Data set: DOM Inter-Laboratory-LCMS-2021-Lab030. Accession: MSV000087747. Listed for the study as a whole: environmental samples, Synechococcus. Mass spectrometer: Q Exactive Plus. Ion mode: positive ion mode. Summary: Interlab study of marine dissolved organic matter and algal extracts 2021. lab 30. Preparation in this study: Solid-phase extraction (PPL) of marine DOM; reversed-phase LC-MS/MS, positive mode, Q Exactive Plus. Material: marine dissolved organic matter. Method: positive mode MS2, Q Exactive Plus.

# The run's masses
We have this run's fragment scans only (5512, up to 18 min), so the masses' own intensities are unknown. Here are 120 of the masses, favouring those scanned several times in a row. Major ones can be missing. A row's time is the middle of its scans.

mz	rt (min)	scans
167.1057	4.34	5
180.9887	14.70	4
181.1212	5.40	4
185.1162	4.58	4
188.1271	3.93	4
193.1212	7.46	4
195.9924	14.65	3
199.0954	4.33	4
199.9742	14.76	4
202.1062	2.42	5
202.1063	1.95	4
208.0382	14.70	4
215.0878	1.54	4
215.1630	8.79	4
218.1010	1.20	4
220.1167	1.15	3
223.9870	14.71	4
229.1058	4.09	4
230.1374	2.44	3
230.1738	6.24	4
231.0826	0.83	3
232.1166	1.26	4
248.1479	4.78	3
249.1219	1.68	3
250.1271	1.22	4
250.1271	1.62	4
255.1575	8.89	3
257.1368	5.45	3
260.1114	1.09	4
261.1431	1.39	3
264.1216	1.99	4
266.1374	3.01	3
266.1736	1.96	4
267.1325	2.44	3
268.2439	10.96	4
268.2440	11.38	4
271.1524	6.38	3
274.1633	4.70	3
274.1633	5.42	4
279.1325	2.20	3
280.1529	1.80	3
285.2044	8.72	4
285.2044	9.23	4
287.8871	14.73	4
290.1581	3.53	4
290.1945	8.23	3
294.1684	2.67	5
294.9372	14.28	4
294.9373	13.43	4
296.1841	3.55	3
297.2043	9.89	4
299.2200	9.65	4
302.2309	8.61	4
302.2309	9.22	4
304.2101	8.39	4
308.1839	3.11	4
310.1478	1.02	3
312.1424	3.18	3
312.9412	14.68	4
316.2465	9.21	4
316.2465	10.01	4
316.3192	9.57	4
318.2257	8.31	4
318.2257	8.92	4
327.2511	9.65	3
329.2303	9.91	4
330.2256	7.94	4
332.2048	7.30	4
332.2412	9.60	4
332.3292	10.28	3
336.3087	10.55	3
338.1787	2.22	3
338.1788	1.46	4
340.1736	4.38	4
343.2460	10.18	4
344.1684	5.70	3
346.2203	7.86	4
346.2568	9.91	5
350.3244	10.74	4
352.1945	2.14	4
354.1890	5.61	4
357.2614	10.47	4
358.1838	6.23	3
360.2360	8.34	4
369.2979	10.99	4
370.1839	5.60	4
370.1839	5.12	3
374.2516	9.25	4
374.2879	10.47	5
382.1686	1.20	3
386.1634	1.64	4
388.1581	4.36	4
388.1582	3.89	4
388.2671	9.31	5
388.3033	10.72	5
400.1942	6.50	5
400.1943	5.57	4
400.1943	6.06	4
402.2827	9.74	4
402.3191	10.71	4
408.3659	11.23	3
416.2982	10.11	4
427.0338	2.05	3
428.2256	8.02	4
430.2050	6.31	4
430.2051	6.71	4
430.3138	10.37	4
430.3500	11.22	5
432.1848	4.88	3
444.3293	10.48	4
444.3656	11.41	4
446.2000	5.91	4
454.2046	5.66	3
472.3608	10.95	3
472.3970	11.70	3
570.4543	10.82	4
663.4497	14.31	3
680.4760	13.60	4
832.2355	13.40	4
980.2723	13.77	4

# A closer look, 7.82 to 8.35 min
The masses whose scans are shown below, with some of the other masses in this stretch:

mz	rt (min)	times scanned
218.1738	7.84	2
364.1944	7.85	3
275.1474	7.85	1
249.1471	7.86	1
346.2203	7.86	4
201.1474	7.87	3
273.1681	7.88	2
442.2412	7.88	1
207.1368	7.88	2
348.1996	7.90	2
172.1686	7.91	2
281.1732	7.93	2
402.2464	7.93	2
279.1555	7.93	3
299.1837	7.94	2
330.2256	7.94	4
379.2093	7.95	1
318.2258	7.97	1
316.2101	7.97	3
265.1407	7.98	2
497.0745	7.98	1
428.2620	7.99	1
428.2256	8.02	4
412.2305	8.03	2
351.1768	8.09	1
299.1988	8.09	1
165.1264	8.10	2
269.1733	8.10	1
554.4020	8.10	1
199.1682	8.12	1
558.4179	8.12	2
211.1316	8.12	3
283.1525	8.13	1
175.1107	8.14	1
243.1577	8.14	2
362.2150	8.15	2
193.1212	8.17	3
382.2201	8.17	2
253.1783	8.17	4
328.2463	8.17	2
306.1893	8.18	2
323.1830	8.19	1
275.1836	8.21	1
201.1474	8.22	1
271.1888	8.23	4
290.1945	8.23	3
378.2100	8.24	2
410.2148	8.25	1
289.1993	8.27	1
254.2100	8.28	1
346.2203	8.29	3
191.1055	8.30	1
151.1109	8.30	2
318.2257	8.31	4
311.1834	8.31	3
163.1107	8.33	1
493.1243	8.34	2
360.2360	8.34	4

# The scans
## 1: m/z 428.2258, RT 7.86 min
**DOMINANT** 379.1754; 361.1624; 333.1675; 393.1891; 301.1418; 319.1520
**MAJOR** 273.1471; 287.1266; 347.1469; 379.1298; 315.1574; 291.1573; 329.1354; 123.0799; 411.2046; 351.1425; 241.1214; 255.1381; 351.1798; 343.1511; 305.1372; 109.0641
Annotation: C21H34NO8+; most likely C21H30O8 as [M+NH4]+. No structure assigned.
Annotated peaks: 393.1891 = C21H29O7+ (H2O + NH3 lost); 361.1624 = C20H25O6+; 351.1425 = C18H23O7+; 347.1469 = C19H23O6+; 343.1511 = C20H23O5+; 333.1675 = C19H25O5+; 329.1354 = C19H21O5+; 319.1520 = C18H23O5+; 315.1574 = C19H23O4+; 301.1418 = C18H21O4+; 291.1573 = C17H23O4+ (C4H11NO4 lost); 123.0799 = C8H11O+; 109.0641 = C7H9O+

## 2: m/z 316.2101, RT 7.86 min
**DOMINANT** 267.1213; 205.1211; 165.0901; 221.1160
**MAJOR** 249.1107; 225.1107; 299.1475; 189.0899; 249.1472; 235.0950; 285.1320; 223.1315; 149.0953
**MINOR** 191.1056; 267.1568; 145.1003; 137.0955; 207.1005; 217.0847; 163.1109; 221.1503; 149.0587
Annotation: C16H30NO5+; most likely C16H26O5 as [M+NH4]+. No structure assigned. Much of the strong signal is not assigned to this ion.

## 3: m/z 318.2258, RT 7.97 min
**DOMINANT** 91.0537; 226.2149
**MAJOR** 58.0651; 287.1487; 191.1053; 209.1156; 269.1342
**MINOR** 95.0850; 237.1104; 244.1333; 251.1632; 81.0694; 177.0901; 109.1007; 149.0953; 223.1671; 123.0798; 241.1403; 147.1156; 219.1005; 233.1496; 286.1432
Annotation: The ion is C16H32NO5+. This scan alone may not settle the call.
Annotated peaks: 251.1632 = C15H23O3+; 226.2149 = C14H28NO+ (C2H4O4 lost); 223.1671 = C14H23O2+; 149.0953 = C10H13O+; 147.1156 = C11H15+; 123.0798 = C8H11O+; 109.1007 = C8H13+; 95.0850 = C7H11+; 91.0537 = C7H7+; 81.0694 = C6H9+

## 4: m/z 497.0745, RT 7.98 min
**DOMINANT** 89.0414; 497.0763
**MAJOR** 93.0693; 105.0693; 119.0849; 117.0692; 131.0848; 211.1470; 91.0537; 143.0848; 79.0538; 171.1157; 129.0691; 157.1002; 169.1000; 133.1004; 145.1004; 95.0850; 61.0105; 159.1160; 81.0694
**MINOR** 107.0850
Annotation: Low-mass fragments fit 171.1157 C13H15+, 169.1000 C13H13+, 159.1160 C12H15+, 157.1002 C12H13+, 145.1004 C11H13+, 143.0848 C11H11+, 133.1004 C10H13+, 131.0848 C10H11+, 129.0691 C10H9+, 119.0849 C9H11+, 117.0692 C9H9+, 107.0850 C8H11+, 105.0693 C8H9+, 95.0850 C7H11+, 93.0693 C7H9+, 91.0537 C7H7+, 81.0694 C6H9+, 79.0538 C6H7+. Often a marker: 91.0537 (benzyl or tropylium); isomers are possible. Formula: undetermined. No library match.

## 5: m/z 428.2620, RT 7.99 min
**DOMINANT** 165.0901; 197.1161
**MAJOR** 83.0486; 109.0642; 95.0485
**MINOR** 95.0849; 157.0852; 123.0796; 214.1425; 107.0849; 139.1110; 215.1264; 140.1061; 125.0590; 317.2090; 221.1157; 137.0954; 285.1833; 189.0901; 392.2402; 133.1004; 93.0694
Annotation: C22H38NO7+; most likely C22H37NO7 as [M+H]+. No structure assigned.
Annotated peaks: 392.2402 = C22H34NO5+ (2 H2O lost); 317.2090 = C20H29O3+; 285.1833 = C19H25O2+; 221.1157 = C13H17O3+; 215.1264 = C11H19O4+; 214.1425 = C11H20NO3+; 197.1161 = C11H17O3+; 189.0901 = C12H13O2+; 165.0901 = C10H13O2+; 157.0852 = C8H13O3+; 140.1061 = C8H14NO+; 139.1110 = C9H15O+; 137.0954 = C9H13O+; 133.1004 = C10H13+; 125.0590 = C7H9O2+; 123.0796 = C8H11O+; 109.0642 = C7H9O+; 107.0849 = C8H11+; 95.0849 = C7H11+; 95.0485 = C6H7O+; 93.0694 = C7H9+; 83.0486 = C5H7O+

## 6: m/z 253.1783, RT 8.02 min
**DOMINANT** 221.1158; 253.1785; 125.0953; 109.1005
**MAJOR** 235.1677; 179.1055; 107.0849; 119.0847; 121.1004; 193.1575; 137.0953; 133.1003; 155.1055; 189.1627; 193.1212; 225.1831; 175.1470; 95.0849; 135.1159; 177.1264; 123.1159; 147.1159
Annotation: The ion is C15H25O3+.
Annotated peaks: 253.1785 = precursor; 235.1677 = C15H23O2+ (H2O lost); 225.1831 = C14H25O2+ (CO lost); 193.1575 = C13H21O+ (C2H4O2 lost); 193.1212 = C12H17O2+ (C3H8O lost); 189.1627 = C14H21+ (CH2O2 + H2O lost); 179.1055 = C11H15O2+ (C4H10O lost); 177.1264 = C12H17O+ (C3H8O2 lost); 175.1470 = C13H19+ (C2H6O3 lost); 155.1055 = C9H15O2+ (C6H10O lost); 147.1159 = C11H15+ (C4H10O3 lost); 137.0953 = C9H13O+ (C6H12O2 lost); 135.1159 = C10H15+ (C5H10O3 lost); 133.1003 = C10H13+ (C5H12O3 lost); 125.0953 = C8H13O+ (C7H12O2 lost); 123.1159 = C9H15+ (C6H10O3 lost); 121.1004 = C9H13+ (C6H12O3 lost); 119.0847 = C9H11+ (C6H14O3 lost); 109.1005 = C8H13+ (C7H12O3 lost); 107.0849 = C8H11+ (C7H14O3 lost); 95.0849 = C7H11+ (C8H14O3 lost)

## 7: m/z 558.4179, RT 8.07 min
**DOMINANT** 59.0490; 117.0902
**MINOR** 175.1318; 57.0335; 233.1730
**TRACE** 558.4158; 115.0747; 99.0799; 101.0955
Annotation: Likely PPG (9), CC(O)COC(C)COC(C)COC(C)COC(C)COC(C)COC(C)COC(C)COC(C)CO (C27H56O10, [M+NH4]+).
Annotated peaks: 558.4158 = precursor; 233.1730 = C12H25O4+; 175.1318 = C9H19O3+; 117.0902 = C6H13O2+; 115.0747 = C6H11O2+; 59.0490 = C3H7O+; 57.0335 = C3H5O+
Ranked candidates for C27H56O10 [M+NH4]+: 0.88 PPG (9), CC(O)COC(C)COC(C)COC(C)COC(C)COC(C)COC(C)COC(C)COC(C)CO; 0.12 not listed

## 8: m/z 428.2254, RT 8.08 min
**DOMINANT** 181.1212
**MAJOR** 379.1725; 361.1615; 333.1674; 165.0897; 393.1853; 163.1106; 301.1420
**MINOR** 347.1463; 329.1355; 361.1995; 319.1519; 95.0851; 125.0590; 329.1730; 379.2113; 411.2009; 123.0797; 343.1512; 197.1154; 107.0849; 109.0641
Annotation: C21H34NO8+; most likely C21H30O8 as [M+NH4]+. No structure assigned.
Annotated peaks: 379.1725 = C20H27O7+; 361.1615 = C20H25O6+; 347.1463 = C19H23O6+; 343.1512 = C20H23O5+; 333.1674 = C19H25O5+; 329.1730 = C20H25O4+; 329.1355 = C19H21O5+; 319.1519 = C18H23O5+; 301.1420 = C18H21O4+; 197.1154 = C11H17O3+; 181.1212 = C11H17O2+; 165.0897 = C10H13O2+; 163.1106 = C11H15O+; 125.0590 = C7H9O2+; 123.0797 = C8H11O+; 109.0641 = C7H9O+; 107.0849 = C8H11+; 95.0851 = C7H11+

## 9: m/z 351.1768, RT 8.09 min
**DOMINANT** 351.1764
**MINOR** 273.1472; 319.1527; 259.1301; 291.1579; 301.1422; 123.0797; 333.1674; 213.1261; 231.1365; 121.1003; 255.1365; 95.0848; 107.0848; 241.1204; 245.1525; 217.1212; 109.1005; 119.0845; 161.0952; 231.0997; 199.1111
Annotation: Tentative composition C17H28NaO6+. Another ion of the same compound would help confirm this.
Annotated peaks: 351.1764 = precursor; 291.1579 = C17H23O4+; 273.1472 = C17H21O3+; 255.1365 = C17H19O2+; 245.1525 = C16H21O2+; 241.1204 = C16H17O2+; 231.1365 = C15H19O2+; 231.0997 = C14H15O3+; 217.1212 = C14H17O2+; 213.1261 = C15H17O+; 199.1111 = C14H15O+; 161.0952 = C11H13O+; 123.0797 = C8H11O+; 121.1003 = C9H13+; 119.0845 = C9H11+; 109.1005 = C8H13+; 107.0848 = C8H11+; 95.0848 = C7H11+

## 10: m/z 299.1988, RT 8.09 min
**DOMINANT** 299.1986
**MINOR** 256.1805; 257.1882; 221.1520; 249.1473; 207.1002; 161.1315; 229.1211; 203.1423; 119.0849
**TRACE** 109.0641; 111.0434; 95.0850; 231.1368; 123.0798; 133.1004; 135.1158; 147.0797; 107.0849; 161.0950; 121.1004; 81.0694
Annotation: The ion is C20H27O2+.
Annotated peaks: 299.1986 = precursor; 257.1882 = C18H25O+ (C2H2O lost); 256.1805 = C18H24O+•; 231.1368 = C15H19O2+ (C5H8 lost); 229.1211 = C15H17O2+ (C5H10 lost); 221.1520 = C14H21O2+ (C6H6 lost); 203.1423 = C14H19O+ (C6H8O lost); 161.1315 = C12H17+ (C8H10O2 lost); 161.0950 = C11H13O+ (C9H14O lost); 147.0797 = C10H11O+ (C10H16O lost); 135.1158 = C10H15+ (C10H12O2 lost); 133.1004 = C10H13+ (C10H14O2 lost); 123.0798 = C8H11O+ (C12H16O lost); 121.1004 = C9H13+ (C11H14O2 lost); 119.0849 = C9H11+ (C11H16O2 lost); 111.0434 = C6H7O2+ (C14H20 lost); 109.0641 = C7H9O+ (C13H18O lost); 107.0849 = C8H11+ (C12H16O2 lost); 95.0850 = C7H11+; 81.0694 = C6H9+

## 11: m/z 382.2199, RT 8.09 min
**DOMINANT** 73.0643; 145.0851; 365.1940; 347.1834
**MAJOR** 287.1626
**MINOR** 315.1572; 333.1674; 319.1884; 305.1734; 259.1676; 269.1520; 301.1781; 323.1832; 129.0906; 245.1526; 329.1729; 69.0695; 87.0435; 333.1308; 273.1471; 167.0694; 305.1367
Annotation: C20H32NO6+; most likely C20H28O6 as [M+NH4]+. No structure assigned.
Annotated peaks: 365.1940 = C20H29O6+ (NH3 lost); 347.1834 = C20H27O5+ (H2O + NH3 lost); 333.1674 = C19H25O5+; 329.1729 = C20H25O4+ (2 H2O + NH3 lost); 323.1832 = C18H27O5+ (C2H5NO lost); 319.1884 = C19H27O4+ (CH5NO2 lost); 315.1572 = C19H23O4+; 305.1734 = C18H25O4+ (C2H7NO2 lost); 305.1367 = C17H21O5+; 301.1781 = C19H25O3+; 287.1626 = C18H23O3+; 273.1471 = C17H21O3+; 269.1520 = C18H21O2+; 259.1676 = C17H23O2+ (C3H9NO4 lost); 245.1526 = C16H21O2+ (C4H11NO4 lost); 167.0694 = C9H11O3+; 145.0851 = C7H13O3+; 129.0906 = C7H13O2+; 87.0435 = C4H7O2+; 73.0643 = C4H9O+; 69.0695 = C5H9+

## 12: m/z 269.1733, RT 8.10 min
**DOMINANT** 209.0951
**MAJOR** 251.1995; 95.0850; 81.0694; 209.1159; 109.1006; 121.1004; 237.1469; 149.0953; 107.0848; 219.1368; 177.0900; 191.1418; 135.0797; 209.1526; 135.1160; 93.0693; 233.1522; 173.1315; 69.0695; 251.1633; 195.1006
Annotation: The ion is C15H25O4+.
Annotated peaks: 251.1633 = C15H23O3+ (H2O lost); 237.1469 = C14H21O3+ (CH4O lost); 233.1522 = C15H21O2+ (2 H2O lost); 219.1368 = C14H19O2+; 209.1526 = C13H21O2+ (C2H4O2 lost); 209.1159 = C12H17O3+ (C3H8O lost); 195.1006 = C11H15O3+ (C4H10O lost); 191.1418 = C13H19O+ (C2H6O3 lost); 173.1315 = C13H17+; 149.0953 = C10H13O+ (C5H12O3 lost); 135.1160 = C10H15+ (C5H10O4 lost); 135.0797 = C9H11O+ (C6H14O3 lost); 121.1004 = C9H13+ (C6H12O4 lost); 109.1006 = C8H13+ (C7H12O4 lost); 107.0848 = C8H11+ (C7H14O4 lost); 95.0850 = C7H11+ (C8H14O4 lost); 93.0693 = C7H9+ (C8H16O4 lost); 81.0694 = C6H9+ (C9H16O4 lost); 69.0695 = C5H9+

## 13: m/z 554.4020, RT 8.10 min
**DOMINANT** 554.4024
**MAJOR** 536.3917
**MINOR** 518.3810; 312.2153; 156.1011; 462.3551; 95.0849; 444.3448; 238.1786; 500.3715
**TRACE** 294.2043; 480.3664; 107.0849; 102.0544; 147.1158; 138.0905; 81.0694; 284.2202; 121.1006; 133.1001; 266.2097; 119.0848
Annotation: The ion is C31H56NO7+.
Annotated peaks: 554.4024 = precursor; 536.3917 = C31H54NO6+ (H2O lost); 518.3810 = C31H52NO5+ (2 H2O lost); 500.3715 = C31H50NO4+ (3 H2O lost); 480.3664 = C28H50NO5+ (C3H6O2 lost); 462.3551 = C28H48NO4+ (C3H8O3 lost); 444.3448 = C28H46NO3+; 312.2153 = C17H30NO4+; 294.2043 = C17H28NO3+; 284.2202 = C16H30NO3+; 266.2097 = C16H28NO2+; 238.1786 = C14H24NO2+; 156.1011 = C8H14NO2+; 147.1158 = C11H15+; 138.0905 = C8H12NO+; 133.1001 = C10H13+; 121.1006 = C9H13+; 119.0848 = C9H11+; 107.0849 = C8H11+; 102.0544 = C4H8NO2+; 95.0849 = C7H11+; 81.0694 = C6H9+

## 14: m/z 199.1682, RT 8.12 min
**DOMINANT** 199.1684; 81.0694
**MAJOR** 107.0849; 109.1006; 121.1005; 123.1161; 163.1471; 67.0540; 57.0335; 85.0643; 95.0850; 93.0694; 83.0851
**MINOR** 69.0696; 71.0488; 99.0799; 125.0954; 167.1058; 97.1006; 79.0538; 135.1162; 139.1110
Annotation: The ion is C12H23O2+.
Annotated peaks: 199.1684 = precursor; 163.1471 = C12H19+ (2 H2O lost); 139.1110 = C9H15O+ (C3H8O lost); 135.1162 = C10H15+; 125.0954 = C8H13O+ (C4H10O lost); 123.1161 = C9H15+ (C3H8O2 lost); 121.1005 = C9H13+; 109.1006 = C8H13+ (C4H10O2 lost); 107.0849 = C8H11+; 99.0799 = C6H11O+ (C6H12O lost); 97.1006 = C7H13+ (C5H10O2 lost); 95.0850 = C7H11+ (C5H12O2 lost); 93.0694 = C7H9+; 85.0643 = C5H9O+ (C7H14O lost); 83.0851 = C6H11+ (C6H12O2 lost); 81.0694 = C6H9+ (C6H14O2 lost); 79.0538 = C6H7+; 71.0488 = C4H7O+ (C8H16O lost); 69.0696 = C5H9+ (C7H14O2 lost); 67.0540 = C5H7+ (C7H16O2 lost); 57.0335 = C3H5O+ (C9H18O lost)

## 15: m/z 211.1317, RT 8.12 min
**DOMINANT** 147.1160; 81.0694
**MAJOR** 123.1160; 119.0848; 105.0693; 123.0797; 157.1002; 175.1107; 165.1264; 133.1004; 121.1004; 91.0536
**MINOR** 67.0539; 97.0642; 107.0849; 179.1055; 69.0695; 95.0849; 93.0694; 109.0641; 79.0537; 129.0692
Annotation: A weak lead: FA 12:2;O2, C12H20O4, [M+H-H2O]+.
Annotated peaks: 179.1055 = C11H15O2+ (CH4O lost); 175.1107 = C12H15O+ (2 H2O lost); 165.1264 = C11H17O+ (CH2O2 lost); 157.1002 = C12H13+ (3 H2O lost); 147.1160 = C11H15+ (CH2O2 + H2O lost); 133.1004 = C10H13+ (C2H6O3 lost); 129.0692 = C10H9+; 123.1160 = C9H15+ (C3H4O3 lost); 123.0797 = C8H11O+ (C4H8O2 lost); 121.1004 = C9H13+ (C3H6O3 lost); 119.0848 = C9H11+ (C3H8O3 lost); 109.0641 = C7H9O+ (C5H10O2 lost); 107.0849 = C8H11+ (C4H8O3 lost); 105.0693 = C8H9+ (C4H10O3 lost); 97.0642 = C6H9O+ (C6H10O2 lost); 95.0849 = C7H11+ (C5H8O3 lost); 93.0694 = C7H9+ (C5H10O3 lost); 91.0536 = C7H7+ (C5H12O3 lost); 81.0694 = C6H9+ (C6H10O3 lost); 79.0537 = C6H7+ (C6H12O3 lost); 69.0695 = C5H9+ (C7H10O3 lost); 67.0539 = C5H7+ (C7H12O3 lost)

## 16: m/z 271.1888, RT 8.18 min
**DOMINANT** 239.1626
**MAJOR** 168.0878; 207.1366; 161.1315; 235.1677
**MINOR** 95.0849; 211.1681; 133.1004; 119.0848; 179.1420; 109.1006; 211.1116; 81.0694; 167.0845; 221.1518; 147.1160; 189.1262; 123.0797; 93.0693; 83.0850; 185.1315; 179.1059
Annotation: C15H27O4+; most likely C15H26O4 as [M+H]+. No structure assigned.
Annotated peaks: 239.1626 = C14H23O3+ (CH4O lost); 235.1677 = C15H23O2+ (2 H2O lost); 221.1518 = C14H21O2+; 211.1681 = C13H23O2+ (C2H4O2 lost); 207.1366 = C13H19O2+; 189.1262 = C13H17O+; 185.1315 = C14H17+; 179.1420 = C12H19O+ (C3H8O3 lost); 161.1315 = C12H17+; 147.1160 = C11H15+; 133.1004 = C10H13+; 123.0797 = C8H11O+ (C7H16O3 lost); 119.0848 = C9H11+; 109.1006 = C8H13+ (C7H14O4 lost); 95.0849 = C7H11+ (C8H16O4 lost); 93.0693 = C7H9+ (C8H18O4 lost); 83.0850 = C6H11+ (C9H16O4 lost); 81.0694 = C6H9+ (C9H18O4 lost)

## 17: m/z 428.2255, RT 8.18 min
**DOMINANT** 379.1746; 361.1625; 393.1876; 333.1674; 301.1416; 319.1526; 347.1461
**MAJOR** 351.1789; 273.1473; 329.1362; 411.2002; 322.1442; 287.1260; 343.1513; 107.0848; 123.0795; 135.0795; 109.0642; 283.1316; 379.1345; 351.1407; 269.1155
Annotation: C21H34NO8+; most likely C21H30O8 as [M+NH4]+. No structure assigned.
Annotated peaks: 393.1876 = C21H29O7+ (H2O + NH3 lost); 361.1625 = C20H25O6+; 351.1789 = C19H27O6+ (C2H7NO2 lost); 347.1461 = C19H23O6+; 343.1513 = C20H23O5+; 333.1674 = C19H25O5+; 329.1362 = C19H21O5+; 319.1526 = C18H23O5+; 301.1416 = C18H21O4+; 283.1316 = C18H19O3+; 135.0795 = C9H11O+; 123.0795 = C8H11O+; 109.0642 = C7H9O+; 107.0848 = C8H11+

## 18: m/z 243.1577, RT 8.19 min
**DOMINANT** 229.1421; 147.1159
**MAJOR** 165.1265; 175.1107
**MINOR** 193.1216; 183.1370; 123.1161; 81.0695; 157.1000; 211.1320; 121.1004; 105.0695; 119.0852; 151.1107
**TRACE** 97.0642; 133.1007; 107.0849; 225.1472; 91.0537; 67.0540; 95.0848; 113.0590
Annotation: A weak lead: FA 12:2;O2 methyl ester, C13H22O4, [M+H]+.
Annotated peaks: 229.1421 = C12H21O4+ (CH2 lost); 225.1472 = C13H21O3+ (H2O lost); 211.1320 = C12H19O3+ (CH4O lost); 193.1216 = C12H17O2+; 183.1370 = C11H19O2+ (C2H4O2 lost); 175.1107 = C12H15O+; 165.1265 = C11H17O+ (C2H6O3 lost); 157.1000 = C12H13+; 151.1107 = C10H15O+ (C3H8O3 lost); 147.1159 = C11H15+; 133.1007 = C10H13+; 123.1161 = C9H15+ (C4H8O4 lost); 121.1004 = C9H13+ (C4H10O4 lost); 119.0852 = C9H11+; 107.0849 = C8H11+ (C5H12O4 lost); 105.0695 = C8H9+; 97.0642 = C6H9O+ (C7H14O3 lost); 81.0695 = C6H9+ (C7H14O4 lost)

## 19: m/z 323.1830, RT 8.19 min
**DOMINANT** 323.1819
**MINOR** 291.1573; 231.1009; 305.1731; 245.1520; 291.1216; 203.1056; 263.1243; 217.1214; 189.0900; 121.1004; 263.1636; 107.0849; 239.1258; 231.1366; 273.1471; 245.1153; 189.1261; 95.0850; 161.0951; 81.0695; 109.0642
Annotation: Tentative composition C18H27O5+.
Annotated peaks: 323.1819 = precursor; 305.1731 = C18H25O4+ (H2O lost); 291.1573 = C17H23O4+ (CH4O lost); 273.1471 = C17H21O3+; 245.1520 = C16H21O2+ (C2H6O3 lost); 245.1153 = C15H17O3+; 239.1258 = C13H19O4+ (C5H8O lost); 231.1366 = C15H19O2+ (C3H8O3 lost); 217.1214 = C14H17O2+ (C4H10O3 lost); 203.1056 = C13H15O2+ (C5H12O3 lost); 189.1261 = C13H17O+ (C5H10O4 lost); 189.0900 = C12H13O2+ (C6H14O3 lost); 161.0951 = C11H13O+ (C7H14O4 lost); 121.1004 = C9H13+; 109.0642 = C7H9O+; 107.0849 = C8H11+; 95.0850 = C7H11+; 81.0695 = C6H9+

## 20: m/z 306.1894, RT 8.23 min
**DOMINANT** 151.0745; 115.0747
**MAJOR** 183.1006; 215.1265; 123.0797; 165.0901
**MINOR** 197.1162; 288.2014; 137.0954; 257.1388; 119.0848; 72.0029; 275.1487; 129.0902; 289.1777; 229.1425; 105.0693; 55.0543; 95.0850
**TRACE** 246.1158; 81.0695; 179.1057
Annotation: C14H28NO6+; most likely C14H24O6 as [M+NH4]+. No structure assigned. This scan alone may not settle the call.
Annotated peaks: 229.1425 = C12H21O4+ (C2H7NO2 lost); 215.1265 = C11H19O4+ (C3H9NO2 lost); 197.1162 = C11H17O3+; 179.1057 = C11H15O2+; 165.0901 = C10H13O2+; 151.0745 = C9H11O2+; 137.0954 = C9H13O+; 129.0902 = C7H13O2+ (C7H15NO4 lost); 123.0797 = C8H11O+; 119.0848 = C9H11+; 115.0747 = C6H11O2+ (C8H17NO4 lost); 105.0693 = C8H9+; 95.0850 = C7H11+; 81.0695 = C6H9+; 55.0543 = C4H7+
Ranked candidates for C14H24O6 [M+NH4]+: 0.24 6-O-(6-methoxy-6-oxohexyl) 1-O-methyl hexanedioate, COC(=O)CCCCCOC(=O)CCCCC(=O)OC; 0.76 not listed

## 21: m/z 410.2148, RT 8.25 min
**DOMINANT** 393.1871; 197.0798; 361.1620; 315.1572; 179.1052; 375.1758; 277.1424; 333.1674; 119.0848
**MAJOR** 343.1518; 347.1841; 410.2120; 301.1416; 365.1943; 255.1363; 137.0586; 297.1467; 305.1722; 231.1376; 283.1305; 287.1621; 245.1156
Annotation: C21H32NO7+; most likely C21H28O7 as [M+NH4]+. No structure assigned.
Annotated peaks: 410.2120 = precursor; 365.1943 = C20H29O6+ (CH3NO lost); 361.1620 = C20H25O6+; 347.1841 = C20H27O5+ (CH5NO2 lost); 343.1518 = C20H23O5+; 333.1674 = C19H25O5+ (C2H7NO2 lost); 315.1572 = C19H23O4+; 305.1722 = C18H25O4+ (C3H7NO3 lost); 301.1416 = C18H21O4+; 297.1467 = C19H21O3+; 287.1621 = C18H23O3+ (C3H9NO4 lost); 283.1305 = C18H19O3+; 277.1424 = C16H21O4+ (C5H11NO3 lost); 245.1156 = C15H17O3+ (C6H15NO4 lost); 197.0798 = C10H13O4+; 179.1052 = C11H15O2+; 137.0586 = C8H9O2+; 119.0848 = C9H11+

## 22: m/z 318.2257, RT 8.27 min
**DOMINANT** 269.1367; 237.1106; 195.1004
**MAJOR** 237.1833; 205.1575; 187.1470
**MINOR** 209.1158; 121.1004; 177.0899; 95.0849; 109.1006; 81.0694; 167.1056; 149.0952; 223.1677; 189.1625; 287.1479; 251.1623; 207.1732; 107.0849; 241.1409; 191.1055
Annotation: C16H32NO5+; most likely C16H28O5 as [M+NH4]+. No structure assigned. Much of the strong signal is not assigned to this ion.

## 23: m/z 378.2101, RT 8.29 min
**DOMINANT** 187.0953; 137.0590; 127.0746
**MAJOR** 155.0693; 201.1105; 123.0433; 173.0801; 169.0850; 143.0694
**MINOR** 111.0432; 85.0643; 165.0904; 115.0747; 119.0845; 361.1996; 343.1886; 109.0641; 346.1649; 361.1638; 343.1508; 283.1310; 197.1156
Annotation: C17H32NO8+; most likely C17H28O8 as [M+NH4]+. No structure assigned. This scan alone may not settle the call.
Annotated peaks: 201.1105 = C10H17O4+ (C7H15NO4 lost); 197.1156 = C11H17O3+ (C6H15NO5 lost); 187.0953 = C9H15O4+ (C8H17NO4 lost); 173.0801 = C8H13O4+; 169.0850 = C9H13O3+; 165.0904 = C10H13O2+; 155.0693 = C8H11O3+; 143.0694 = C7H11O3+; 137.0590 = C8H9O2+; 127.0746 = C7H11O2+; 123.0433 = C7H7O2+; 119.0845 = C9H11+; 115.0747 = C6H11O2+; 111.0432 = C6H7O2+; 109.0641 = C7H9O+; 85.0643 = C5H9O+

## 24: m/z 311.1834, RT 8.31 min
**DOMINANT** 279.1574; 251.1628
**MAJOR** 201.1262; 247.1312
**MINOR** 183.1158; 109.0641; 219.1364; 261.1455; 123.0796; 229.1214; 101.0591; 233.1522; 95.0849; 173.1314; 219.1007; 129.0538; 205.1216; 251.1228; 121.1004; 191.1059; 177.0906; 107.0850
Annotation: C17H27O5+; most likely C17H26O5 as [M+H]+. No structure assigned.
Annotated peaks: 279.1574 = C16H23O4+ (CH4O lost); 251.1628 = C15H23O3+ (C2H4O2 lost); 247.1312 = C15H19O3+; 233.1522 = C15H21O2+ (C2H6O3 lost); 229.1214 = C15H17O2+; 219.1364 = C14H19O2+ (C3H8O3 lost); 205.1216 = C13H17O2+ (C4H10O3 lost); 201.1262 = C14H17O+; 191.1059 = C12H15O2+ (C5H12O3 lost); 183.1158 = C14H15+; 177.0906 = C11H13O2+ (C6H14O3 lost); 173.1314 = C13H17+ (C4H10O5 lost); 129.0538 = C6H9O3+ (C11H18O2 lost); 123.0796 = C8H11O+ (C9H16O4 lost); 121.1004 = C9H13+ (C8H14O5 lost); 109.0641 = C7H9O+; 107.0850 = C8H11+; 101.0591 = C5H9O2+; 95.0849 = C7H11+

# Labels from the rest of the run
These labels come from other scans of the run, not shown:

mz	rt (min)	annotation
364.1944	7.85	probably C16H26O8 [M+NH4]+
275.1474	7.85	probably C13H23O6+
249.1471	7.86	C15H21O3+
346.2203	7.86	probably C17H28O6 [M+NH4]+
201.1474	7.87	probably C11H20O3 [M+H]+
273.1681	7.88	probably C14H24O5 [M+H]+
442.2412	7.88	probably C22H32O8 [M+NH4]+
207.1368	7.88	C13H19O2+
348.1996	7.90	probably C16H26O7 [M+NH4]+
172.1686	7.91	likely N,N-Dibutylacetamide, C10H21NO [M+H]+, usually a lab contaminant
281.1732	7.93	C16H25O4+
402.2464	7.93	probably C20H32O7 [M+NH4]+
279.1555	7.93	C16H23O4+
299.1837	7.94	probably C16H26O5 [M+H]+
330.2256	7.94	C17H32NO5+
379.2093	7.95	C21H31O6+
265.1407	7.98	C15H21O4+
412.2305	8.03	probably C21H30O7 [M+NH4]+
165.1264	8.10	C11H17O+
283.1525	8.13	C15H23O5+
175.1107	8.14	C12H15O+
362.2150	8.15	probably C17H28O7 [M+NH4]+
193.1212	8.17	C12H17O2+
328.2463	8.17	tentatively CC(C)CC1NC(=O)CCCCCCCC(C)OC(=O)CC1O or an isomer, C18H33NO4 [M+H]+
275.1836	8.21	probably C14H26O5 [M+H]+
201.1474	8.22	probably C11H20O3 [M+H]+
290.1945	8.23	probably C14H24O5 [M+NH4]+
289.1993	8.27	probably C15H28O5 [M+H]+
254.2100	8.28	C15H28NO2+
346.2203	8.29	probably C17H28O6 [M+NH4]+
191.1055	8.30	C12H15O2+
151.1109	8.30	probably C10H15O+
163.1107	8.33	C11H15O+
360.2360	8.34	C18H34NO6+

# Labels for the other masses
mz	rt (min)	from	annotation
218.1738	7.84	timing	probably [M+NH4]+ of the molecule that gives 201.1474 (C11H20O3)
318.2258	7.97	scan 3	probably C16H32NO5+
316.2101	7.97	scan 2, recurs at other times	probably C16H26O5 [M+NH4]+ (the spectrum may be mixed) (perhaps background, or a peak's tail)
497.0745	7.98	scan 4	no label
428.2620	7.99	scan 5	probably C22H37NO7 [M+H]+
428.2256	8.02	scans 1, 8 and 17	probably C21H30O8 [M+NH4]+
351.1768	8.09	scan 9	tentatively C17H28NaO6+
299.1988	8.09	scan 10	C20H27O2+
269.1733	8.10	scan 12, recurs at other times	C15H25O4+ (perhaps background, or a peak's tail)
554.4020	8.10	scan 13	C31H56NO7+
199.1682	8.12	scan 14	C12H23O2+
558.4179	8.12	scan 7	likely PPG (9), C27H56O10 [M+NH4]+, usually a lab contaminant
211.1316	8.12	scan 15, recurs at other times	tentatively FA 12:2;O2, C12H20O4 [M+H-H2O]+ (perhaps background, or a peak's tail)
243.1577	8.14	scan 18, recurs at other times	tentatively FA 12:2;O2 methyl ester, C13H22O4 [M+H]+ (perhaps background, or a peak's tail)
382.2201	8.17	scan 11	probably C20H28O6 [M+NH4]+
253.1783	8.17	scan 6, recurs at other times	C15H25O3+ (perhaps background, or a peak's tail)
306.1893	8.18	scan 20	probably C14H24O6 [M+NH4]+
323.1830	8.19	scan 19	tentatively C18H27O5+
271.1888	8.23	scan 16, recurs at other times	probably C15H26O4 [M+H]+ (perhaps background, or a peak's tail)
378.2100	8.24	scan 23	probably C17H28O8 [M+NH4]+
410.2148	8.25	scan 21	probably C21H28O7 [M+NH4]+
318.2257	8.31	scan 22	probably C16H28O5 [M+NH4]+ (the spectrum may be mixed)
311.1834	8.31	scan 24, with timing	probably [M+H-H2O]+ of the molecule that gives 346.2203 (C17H28O6)
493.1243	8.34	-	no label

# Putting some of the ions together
- At 7.87 min, 2 masses probably come from one molecule, C11H20O3: 201.1474 [M+H]+ and 218.1738 [M+NH4]+.
- At 8.29 min, 2 masses probably come from one molecule, C17H28O6: 346.2203 [M+NH4]+ and 311.1834 [M+H-H2O]+.